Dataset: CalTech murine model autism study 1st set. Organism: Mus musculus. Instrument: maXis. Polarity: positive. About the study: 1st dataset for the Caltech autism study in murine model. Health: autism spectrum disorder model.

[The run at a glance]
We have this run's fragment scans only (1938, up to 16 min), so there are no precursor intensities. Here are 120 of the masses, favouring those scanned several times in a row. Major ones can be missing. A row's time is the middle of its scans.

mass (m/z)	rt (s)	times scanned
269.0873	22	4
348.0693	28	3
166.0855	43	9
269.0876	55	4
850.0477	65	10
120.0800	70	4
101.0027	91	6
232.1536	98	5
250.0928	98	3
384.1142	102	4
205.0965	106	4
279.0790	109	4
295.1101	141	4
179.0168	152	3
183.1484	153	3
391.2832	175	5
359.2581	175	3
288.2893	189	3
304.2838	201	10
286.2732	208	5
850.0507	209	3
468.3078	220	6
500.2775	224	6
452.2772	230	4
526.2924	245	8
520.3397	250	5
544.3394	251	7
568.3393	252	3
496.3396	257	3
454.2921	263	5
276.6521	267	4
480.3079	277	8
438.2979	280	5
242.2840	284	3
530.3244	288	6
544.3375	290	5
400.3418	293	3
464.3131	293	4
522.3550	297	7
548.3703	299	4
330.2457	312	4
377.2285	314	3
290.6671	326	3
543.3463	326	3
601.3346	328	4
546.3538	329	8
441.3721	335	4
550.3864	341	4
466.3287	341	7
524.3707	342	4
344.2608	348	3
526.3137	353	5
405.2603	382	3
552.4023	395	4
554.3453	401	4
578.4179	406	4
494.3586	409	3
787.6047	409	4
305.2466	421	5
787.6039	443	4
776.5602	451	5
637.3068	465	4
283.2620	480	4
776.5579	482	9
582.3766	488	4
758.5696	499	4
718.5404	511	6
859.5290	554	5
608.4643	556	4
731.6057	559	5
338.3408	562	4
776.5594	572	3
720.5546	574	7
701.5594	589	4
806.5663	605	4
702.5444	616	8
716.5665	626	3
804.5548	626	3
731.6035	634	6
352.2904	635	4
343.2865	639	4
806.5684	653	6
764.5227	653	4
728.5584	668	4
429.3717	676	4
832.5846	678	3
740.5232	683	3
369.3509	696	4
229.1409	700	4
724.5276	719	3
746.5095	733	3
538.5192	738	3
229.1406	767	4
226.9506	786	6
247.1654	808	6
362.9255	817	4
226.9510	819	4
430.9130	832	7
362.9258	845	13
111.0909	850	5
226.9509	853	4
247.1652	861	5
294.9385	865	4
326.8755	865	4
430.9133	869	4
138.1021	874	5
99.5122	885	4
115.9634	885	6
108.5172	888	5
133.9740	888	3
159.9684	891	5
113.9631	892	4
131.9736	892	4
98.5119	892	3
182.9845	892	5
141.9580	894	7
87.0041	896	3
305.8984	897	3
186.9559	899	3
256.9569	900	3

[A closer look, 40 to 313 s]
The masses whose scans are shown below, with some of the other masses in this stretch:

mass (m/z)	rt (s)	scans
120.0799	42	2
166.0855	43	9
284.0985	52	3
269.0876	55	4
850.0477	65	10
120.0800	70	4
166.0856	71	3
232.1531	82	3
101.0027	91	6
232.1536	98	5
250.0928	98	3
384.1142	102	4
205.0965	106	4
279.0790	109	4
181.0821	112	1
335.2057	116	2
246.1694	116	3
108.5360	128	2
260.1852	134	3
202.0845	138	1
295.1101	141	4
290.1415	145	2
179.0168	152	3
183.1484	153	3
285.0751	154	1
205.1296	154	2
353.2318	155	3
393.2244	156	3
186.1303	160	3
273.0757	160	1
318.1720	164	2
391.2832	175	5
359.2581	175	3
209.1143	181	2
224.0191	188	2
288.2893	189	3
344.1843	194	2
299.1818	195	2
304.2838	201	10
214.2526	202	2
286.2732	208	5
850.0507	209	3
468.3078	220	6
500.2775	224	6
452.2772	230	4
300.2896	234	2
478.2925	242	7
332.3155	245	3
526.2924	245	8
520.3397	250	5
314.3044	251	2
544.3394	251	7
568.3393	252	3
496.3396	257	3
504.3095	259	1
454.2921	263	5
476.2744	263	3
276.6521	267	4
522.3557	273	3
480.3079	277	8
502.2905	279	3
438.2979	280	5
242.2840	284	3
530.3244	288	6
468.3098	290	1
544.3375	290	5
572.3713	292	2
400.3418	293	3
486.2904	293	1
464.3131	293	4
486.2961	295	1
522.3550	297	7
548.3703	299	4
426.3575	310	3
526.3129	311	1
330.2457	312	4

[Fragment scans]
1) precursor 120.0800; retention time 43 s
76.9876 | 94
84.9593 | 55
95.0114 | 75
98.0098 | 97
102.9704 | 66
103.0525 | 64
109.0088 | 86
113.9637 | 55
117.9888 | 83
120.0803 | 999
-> Best ion formula, uncertain: C8H10N+. A better scan would help confirm this.

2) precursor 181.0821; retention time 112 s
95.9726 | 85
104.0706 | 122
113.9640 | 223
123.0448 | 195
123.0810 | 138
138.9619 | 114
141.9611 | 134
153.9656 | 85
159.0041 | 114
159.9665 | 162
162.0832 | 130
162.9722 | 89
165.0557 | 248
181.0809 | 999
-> By mass alone: 104.0706 C4H10NO2+. No confident formula. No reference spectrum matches.

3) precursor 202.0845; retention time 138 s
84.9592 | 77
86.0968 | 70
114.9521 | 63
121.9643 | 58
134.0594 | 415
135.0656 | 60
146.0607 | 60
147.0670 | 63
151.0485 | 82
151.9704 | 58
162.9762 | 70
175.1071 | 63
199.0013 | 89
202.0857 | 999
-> Candidate ion formulas, none certain: C12H12NO2+ 0.17. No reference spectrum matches.

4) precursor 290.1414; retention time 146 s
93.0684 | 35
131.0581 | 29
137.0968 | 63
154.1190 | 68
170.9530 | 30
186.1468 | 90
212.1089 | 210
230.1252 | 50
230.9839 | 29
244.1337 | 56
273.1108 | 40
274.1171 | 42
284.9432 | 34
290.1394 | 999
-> By mass alone: 137.0968 C9H13O+. No confident formula. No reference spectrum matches.

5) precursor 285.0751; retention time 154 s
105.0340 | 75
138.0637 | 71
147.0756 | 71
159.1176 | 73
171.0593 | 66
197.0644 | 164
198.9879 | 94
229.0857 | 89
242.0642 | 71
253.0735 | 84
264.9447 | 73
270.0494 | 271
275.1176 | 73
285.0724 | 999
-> Composition C16H13O5+; not identified further.

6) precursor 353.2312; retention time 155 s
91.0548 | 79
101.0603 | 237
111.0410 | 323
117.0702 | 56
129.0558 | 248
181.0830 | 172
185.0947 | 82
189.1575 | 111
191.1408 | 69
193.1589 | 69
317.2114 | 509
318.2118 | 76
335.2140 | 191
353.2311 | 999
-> Composition C20H33O5+; not identified further.

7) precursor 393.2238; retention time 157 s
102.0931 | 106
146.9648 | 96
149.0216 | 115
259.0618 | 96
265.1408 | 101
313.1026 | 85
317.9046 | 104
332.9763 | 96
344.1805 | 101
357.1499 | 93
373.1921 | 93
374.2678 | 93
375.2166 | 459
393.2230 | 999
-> Best ion formula, uncertain: C20H34NaO6+.

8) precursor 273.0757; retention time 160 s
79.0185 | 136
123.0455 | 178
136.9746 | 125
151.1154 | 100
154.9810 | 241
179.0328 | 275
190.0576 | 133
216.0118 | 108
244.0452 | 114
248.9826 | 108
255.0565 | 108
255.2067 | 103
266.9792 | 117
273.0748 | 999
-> Best ion formula, uncertain: C15H13O5+.

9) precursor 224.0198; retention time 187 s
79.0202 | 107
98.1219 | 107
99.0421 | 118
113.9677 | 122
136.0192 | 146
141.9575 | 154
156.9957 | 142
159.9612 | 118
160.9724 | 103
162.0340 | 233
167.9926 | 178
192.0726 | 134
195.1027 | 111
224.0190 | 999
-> Best ion formula, uncertain: C10H10NOS2+. The call may need more than this one scan. Some main peaks are unassigned, so the spectrum may be mixed.

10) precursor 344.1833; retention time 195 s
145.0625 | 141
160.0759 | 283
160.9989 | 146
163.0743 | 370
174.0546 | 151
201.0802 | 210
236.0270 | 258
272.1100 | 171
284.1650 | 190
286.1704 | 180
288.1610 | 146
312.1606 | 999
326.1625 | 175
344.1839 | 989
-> Composition C20H26NO4+; not identified further. A better scan would help confirm this.

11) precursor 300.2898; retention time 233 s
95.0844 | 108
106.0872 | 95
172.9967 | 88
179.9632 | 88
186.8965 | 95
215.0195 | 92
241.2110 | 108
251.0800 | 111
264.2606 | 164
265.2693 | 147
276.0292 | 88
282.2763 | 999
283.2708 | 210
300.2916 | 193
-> Likely formula C18H37NO2 ([M+H]+, ion C18H38NO2+).
Peaks: m/z 300.2916 precursor | m/z 282.2763 C18H36NO+ (loss of H2O) | m/z 95.0844 C7H11+

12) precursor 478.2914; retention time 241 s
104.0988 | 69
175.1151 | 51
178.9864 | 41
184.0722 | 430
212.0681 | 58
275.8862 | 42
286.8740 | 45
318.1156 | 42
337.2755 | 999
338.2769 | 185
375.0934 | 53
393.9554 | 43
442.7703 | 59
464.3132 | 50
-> Composition C23H45NO7P+; not identified further.
Peaks: m/z 212.0681 C6H15NO5P+ | m/z 184.0722 C5H15NO4P+

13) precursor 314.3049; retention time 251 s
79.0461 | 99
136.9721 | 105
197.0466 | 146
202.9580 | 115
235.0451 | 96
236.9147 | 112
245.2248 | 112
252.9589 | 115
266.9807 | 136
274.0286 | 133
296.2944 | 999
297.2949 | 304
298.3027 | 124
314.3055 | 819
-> Composition C19H40NO2+; not identified further.

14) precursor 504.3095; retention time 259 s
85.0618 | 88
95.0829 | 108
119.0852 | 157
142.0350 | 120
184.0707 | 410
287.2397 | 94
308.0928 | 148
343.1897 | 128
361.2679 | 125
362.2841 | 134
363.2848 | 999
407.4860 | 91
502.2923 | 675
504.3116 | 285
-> Best ion formula, uncertain: C25H47NO7P+. A better scan would help confirm this.

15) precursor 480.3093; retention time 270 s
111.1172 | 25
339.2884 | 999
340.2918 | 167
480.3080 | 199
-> [M+H]+ of LPE 18:1, C23H46NO7P (rule-based lipid annotation). Double-bond position and branching are not determined.
Peaks: m/z 480.3080 precursor | m/z 339.2884 C21H39O3+

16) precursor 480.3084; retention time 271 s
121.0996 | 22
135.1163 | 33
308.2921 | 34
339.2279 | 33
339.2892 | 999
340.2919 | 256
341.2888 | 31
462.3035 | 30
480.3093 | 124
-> [M+H]+ of LPE 18:1, C23H46NO7P (rule-based lipid annotation). The chain is known only by its carbons and double bonds.
Peaks: m/z 480.3093 precursor | m/z 339.2892 C21H39O3+

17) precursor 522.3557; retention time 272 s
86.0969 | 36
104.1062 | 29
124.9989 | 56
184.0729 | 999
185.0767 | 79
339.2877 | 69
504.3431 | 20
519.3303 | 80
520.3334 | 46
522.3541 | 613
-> Level 3: LPC 18:1 | C26H52NO7P | [M+H]+.
Peaks: m/z 522.3541 precursor | m/z 339.2877 C21H39O3+ | m/z 184.0729 C5H15NO4P+ | m/z 124.9989 C2H6O4P+

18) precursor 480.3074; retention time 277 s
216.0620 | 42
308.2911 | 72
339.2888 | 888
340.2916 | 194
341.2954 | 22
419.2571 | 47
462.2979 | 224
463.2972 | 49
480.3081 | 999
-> LPE 18:1, C23H46NO7P, [M+H]+; lysophosphatidylethanolamine by its class-specific fragments. The chain is known only by its carbons and double bonds.
Peaks: m/z 480.3081 precursor | m/z 462.2979 C23H45NO6P+ (loss of H2O) | m/z 419.2571 C21H40O6P+ (loss of C2H7NO) | m/z 339.2888 C21H39O3+ | m/z 216.0620 C5H15NO6P+

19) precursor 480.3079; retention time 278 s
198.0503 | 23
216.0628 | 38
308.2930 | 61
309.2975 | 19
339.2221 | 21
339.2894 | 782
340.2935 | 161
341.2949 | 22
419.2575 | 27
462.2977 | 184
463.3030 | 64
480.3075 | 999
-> lysophosphatidylethanolamine; LPE 18:1; C23H46NO7P; [M+H]+.
Peaks: m/z 480.3075 precursor | m/z 462.2977 C23H45NO6P+ (loss of H2O) | m/z 339.2894 C21H39O3+ | m/z 308.2930 C20H38NO+ | m/z 216.0628 C5H15NO6P+

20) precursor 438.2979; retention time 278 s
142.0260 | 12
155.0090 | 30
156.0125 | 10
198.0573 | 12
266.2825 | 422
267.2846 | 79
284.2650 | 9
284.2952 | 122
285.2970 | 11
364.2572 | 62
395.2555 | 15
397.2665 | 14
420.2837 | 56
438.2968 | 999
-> C21H44NO6P, [M+H]+: LPE O-16:1 or an isomer (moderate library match). The chain is known only by its carbons and double bonds.
Peaks: m/z 438.2968 precursor | m/z 420.2837 C21H43NO5P+ (loss of H2O) | m/z 364.2572 C18H39NO4P+ (loss of C3H6O2) | m/z 284.2952 C18H38NO+ | m/z 266.2825 C18H36N+ | m/z 155.0090 C3H8O5P+ | m/z 142.0260 C2H9NO4P+

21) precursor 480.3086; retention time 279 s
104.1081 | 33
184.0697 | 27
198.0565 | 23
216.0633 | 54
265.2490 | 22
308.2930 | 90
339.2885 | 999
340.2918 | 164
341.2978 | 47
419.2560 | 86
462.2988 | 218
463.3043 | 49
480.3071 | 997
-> LPE 18:1, C23H46NO7P, [M+H]+; lysophosphatidylethanolamine by its class-specific fragments. Double-bond position and branching are not determined.
Peaks: m/z 480.3071 precursor | m/z 462.2988 C23H45NO6P+ (loss of H2O) | m/z 419.2560 C21H40O6P+ (loss of C2H7NO) | m/z 339.2885 C21H39O3+ | m/z 308.2930 C20H38NO+

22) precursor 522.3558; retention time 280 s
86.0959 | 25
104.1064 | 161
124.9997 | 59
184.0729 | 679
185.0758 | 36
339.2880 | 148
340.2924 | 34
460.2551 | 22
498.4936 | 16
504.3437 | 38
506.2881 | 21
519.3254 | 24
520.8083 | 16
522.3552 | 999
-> Lipid: LPC 18:1 (C26H52NO7P, [M+H]+).
Peaks: m/z 522.3552 precursor | m/z 504.3437 C26H51NO6P+ (loss of H2O) | m/z 339.2880 C21H39O3+ | m/z 184.0729 C5H15NO4P+ | m/z 124.9997 C2H6O4P+ | m/z 104.1064 C5H14NO+

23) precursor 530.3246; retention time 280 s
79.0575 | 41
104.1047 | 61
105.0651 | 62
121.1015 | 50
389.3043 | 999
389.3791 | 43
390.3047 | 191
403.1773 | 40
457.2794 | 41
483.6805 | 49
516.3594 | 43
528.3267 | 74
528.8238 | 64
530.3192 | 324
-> Fragments are those of a lysophosphatidylethanolamine. Mass fits LPE 22:4, C27H48NO7P, as [M+H]+.
Peaks: m/z 530.3192 precursor | m/z 389.3043 C25H41O3+ | m/z 121.1015 C9H13+

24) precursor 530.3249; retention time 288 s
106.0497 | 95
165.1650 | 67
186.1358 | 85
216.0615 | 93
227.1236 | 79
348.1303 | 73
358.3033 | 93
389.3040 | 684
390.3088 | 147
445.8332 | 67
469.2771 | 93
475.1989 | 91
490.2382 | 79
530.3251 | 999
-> Lipid: LPE 22:4 (C27H48NO7P, [M+H]+). Double-bond position and branching are not determined.
Peaks: m/z 530.3251 precursor | m/z 389.3040 C25H41O3+ | m/z 348.1303 C15H25O7P+• | m/z 216.0615 C5H15NO6P+ | m/z 106.0497 C3H8NO3+

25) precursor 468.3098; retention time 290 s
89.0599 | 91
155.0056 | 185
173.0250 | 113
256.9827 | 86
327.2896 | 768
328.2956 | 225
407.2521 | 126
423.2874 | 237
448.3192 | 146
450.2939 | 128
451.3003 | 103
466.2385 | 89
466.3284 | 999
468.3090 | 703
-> Level 3: LPE 17:0 | C22H46NO7P | [M+H]+. The spectrum gives chain length, not branching or attachment site.
Peaks: m/z 468.3090 precursor | m/z 450.2939 C22H45NO6P+ (loss of H2O) | m/z 423.2874 C21H44O6P+ (loss of CH3NO) | m/z 407.2521 C20H40O6P+ (loss of C2H7NO) | m/z 327.2896 C20H39O3+ | m/z 89.0599 C4H9O2+

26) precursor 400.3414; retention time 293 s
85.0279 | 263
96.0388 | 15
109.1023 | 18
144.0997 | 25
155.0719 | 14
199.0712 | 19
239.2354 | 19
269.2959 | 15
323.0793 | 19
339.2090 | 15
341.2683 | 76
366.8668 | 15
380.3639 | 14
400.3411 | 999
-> Composition C23H46NO4+; not identified further. Class: Fatty Acyls.
Peaks: m/z 400.3411 precursor | m/z 341.2683 C20H37O4+ (loss of C3H9N) | m/z 239.2354 C16H31O+ | m/z 85.0279 C4H5O2+

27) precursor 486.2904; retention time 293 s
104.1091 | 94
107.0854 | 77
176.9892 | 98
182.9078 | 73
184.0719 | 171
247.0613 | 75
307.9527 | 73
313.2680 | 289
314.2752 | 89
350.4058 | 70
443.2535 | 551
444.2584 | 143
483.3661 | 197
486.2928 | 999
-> By mass alone: 107.0854 C8H11+. No confident formula. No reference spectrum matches.

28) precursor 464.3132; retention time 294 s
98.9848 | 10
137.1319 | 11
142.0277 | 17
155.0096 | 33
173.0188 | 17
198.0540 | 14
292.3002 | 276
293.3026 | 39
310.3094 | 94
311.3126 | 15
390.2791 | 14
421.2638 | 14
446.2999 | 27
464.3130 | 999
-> C23H46NO6P, [M+H]+: LPE O-18:2 or an isomer (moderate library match). Class: ether lysophosphatidylethanolamine.
Peaks: m/z 464.3130 precursor | m/z 446.2999 C23H45NO5P+ (loss of H2O) | m/z 310.3094 C20H40NO+ | m/z 292.3002 C20H38N+ | m/z 155.0096 C3H8O5P+

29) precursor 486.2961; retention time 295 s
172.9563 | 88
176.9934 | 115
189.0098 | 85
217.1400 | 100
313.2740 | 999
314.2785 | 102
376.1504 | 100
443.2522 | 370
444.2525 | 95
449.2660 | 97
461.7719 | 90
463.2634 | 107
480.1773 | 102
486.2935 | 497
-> Elutes with scan 28, and the two masses fit one molecule, C23H46NO6P, as [M+H]+ there and [M+Na]+ here. So this ion is probably C23H46NNaO6P+.
Peaks: m/z 486.2935 precursor | m/z 443.2522 C21H41NaO6P+ (loss of C2H5N) | m/z 313.2740 C19H37O3+

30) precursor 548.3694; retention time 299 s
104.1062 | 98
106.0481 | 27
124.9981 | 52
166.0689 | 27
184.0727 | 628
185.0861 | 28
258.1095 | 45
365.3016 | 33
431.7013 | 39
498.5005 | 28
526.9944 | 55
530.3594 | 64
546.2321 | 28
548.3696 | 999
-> Level 3: LPC 20:2 | C28H54NO7P | [M+H]+.
Peaks: m/z 548.3696 precursor | m/z 530.3594 C28H53NO6P+ (loss of H2O) | m/z 365.3016 C23H41O3+ | m/z 258.1095 C8H21NO6P+ | m/z 184.0727 C5H15NO4P+ | m/z 104.1062 C5H14NO+

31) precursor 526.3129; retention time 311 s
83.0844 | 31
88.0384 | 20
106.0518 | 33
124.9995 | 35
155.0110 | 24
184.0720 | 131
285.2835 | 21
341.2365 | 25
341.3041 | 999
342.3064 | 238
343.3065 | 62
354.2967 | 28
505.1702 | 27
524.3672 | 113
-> A weak lead: LPS 18:0, C24H48NO9P, [M+H]+.
Peaks: m/z 341.3041 C21H41O3+ | m/z 184.0720 C5H15NO4P+

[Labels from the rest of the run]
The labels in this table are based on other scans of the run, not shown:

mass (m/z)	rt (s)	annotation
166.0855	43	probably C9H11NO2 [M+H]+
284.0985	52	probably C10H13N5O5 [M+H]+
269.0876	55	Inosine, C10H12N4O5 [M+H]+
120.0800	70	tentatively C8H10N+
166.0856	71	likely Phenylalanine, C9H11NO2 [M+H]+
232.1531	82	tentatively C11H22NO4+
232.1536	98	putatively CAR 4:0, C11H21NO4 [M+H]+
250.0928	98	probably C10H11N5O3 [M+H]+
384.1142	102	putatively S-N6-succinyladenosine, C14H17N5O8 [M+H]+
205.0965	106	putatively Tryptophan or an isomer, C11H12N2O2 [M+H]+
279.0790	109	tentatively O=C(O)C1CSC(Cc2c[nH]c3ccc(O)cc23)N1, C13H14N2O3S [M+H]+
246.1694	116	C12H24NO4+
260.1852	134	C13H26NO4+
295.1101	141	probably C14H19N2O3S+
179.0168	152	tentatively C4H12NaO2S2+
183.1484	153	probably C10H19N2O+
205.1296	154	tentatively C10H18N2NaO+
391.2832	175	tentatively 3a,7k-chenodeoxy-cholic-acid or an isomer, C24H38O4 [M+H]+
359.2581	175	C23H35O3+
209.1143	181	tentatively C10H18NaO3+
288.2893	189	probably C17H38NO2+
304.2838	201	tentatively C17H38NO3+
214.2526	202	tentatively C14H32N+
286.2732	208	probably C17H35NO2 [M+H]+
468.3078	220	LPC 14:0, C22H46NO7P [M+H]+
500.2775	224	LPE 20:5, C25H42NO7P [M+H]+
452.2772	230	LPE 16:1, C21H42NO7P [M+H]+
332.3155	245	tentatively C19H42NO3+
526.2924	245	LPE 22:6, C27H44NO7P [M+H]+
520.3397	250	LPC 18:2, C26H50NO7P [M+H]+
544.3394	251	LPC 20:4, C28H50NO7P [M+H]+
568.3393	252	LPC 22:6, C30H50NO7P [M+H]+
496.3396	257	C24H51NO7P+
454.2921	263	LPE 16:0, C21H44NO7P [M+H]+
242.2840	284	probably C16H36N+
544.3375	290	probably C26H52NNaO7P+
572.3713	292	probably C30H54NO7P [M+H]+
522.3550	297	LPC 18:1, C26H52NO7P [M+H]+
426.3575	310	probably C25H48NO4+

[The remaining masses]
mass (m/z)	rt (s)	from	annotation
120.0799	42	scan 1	tentatively C8H10N+
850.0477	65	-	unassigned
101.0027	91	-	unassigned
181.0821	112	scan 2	unassigned
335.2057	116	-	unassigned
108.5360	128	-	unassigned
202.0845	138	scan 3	unassigned
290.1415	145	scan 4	unassigned
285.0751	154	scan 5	probably C16H13O5+
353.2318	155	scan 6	probably C20H33O5+
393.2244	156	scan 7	tentatively C20H34NaO6+
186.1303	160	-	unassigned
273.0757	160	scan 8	tentatively C15H13O5+
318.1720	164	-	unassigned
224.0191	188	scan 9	tentatively C10H10NOS2+ (the spectrum may be mixed)
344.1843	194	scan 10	probably C20H26NO4+
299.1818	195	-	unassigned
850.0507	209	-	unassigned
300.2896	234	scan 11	probably C18H37NO2 [M+H]+
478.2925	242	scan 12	C23H45NO7P+
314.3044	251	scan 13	probably C19H40NO2+
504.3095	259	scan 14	tentatively C25H47NO7P+
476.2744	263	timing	probably [M+Na]+ of the molecule that gives 454.2921 (LPE 16:0)
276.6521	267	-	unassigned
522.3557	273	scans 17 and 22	LPC 18:1, C26H52NO7P [M+H]+
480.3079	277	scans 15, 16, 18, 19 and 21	LPE 18:1, C23H46NO7P [M+H]+
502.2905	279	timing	probably [M+Na]+ of the molecule that gives 480.3079 (LPE 18:1)
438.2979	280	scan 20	tentatively LPE O-16:1 or an isomer, C21H44NO6P [M+H]+
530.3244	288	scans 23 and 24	LPE 22:4, C27H48NO7P [M+H]+
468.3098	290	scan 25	LPE 17:0, C22H46NO7P [M+H]+
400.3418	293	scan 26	C23H46NO4+
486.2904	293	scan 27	unassigned
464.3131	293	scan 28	tentatively LPE O-18:2 or an isomer, C23H46NO6P [M+H]+
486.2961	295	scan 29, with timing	probably [M+Na]+ of the molecule that gives 464.3131 (tentatively LPE O-18:2 or an isomer)
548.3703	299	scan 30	LPC 20:2, C28H54NO7P [M+H]+
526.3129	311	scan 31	tentatively LPS 18:0, C24H48NO9P [M+H]+
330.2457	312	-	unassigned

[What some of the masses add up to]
- At 263 s, 2 masses probably come from one molecule, LPE 16:0 (C21H44NO7P): 454.2921 [M+H]+ and 476.2744 [M+Na]+.
- At 277 s, 2 masses probably come from one molecule, LPE 18:1 (C23H46NO7P): 480.3079 [M+H]+ and 502.2905 [M+Na]+.
- At 293 s, 2 masses probably come from one molecule, tentatively LPE O-18:2 or an isomer (C23H46NO6P): 464.3131 [M+H]+ and 486.2961 [M+Na]+.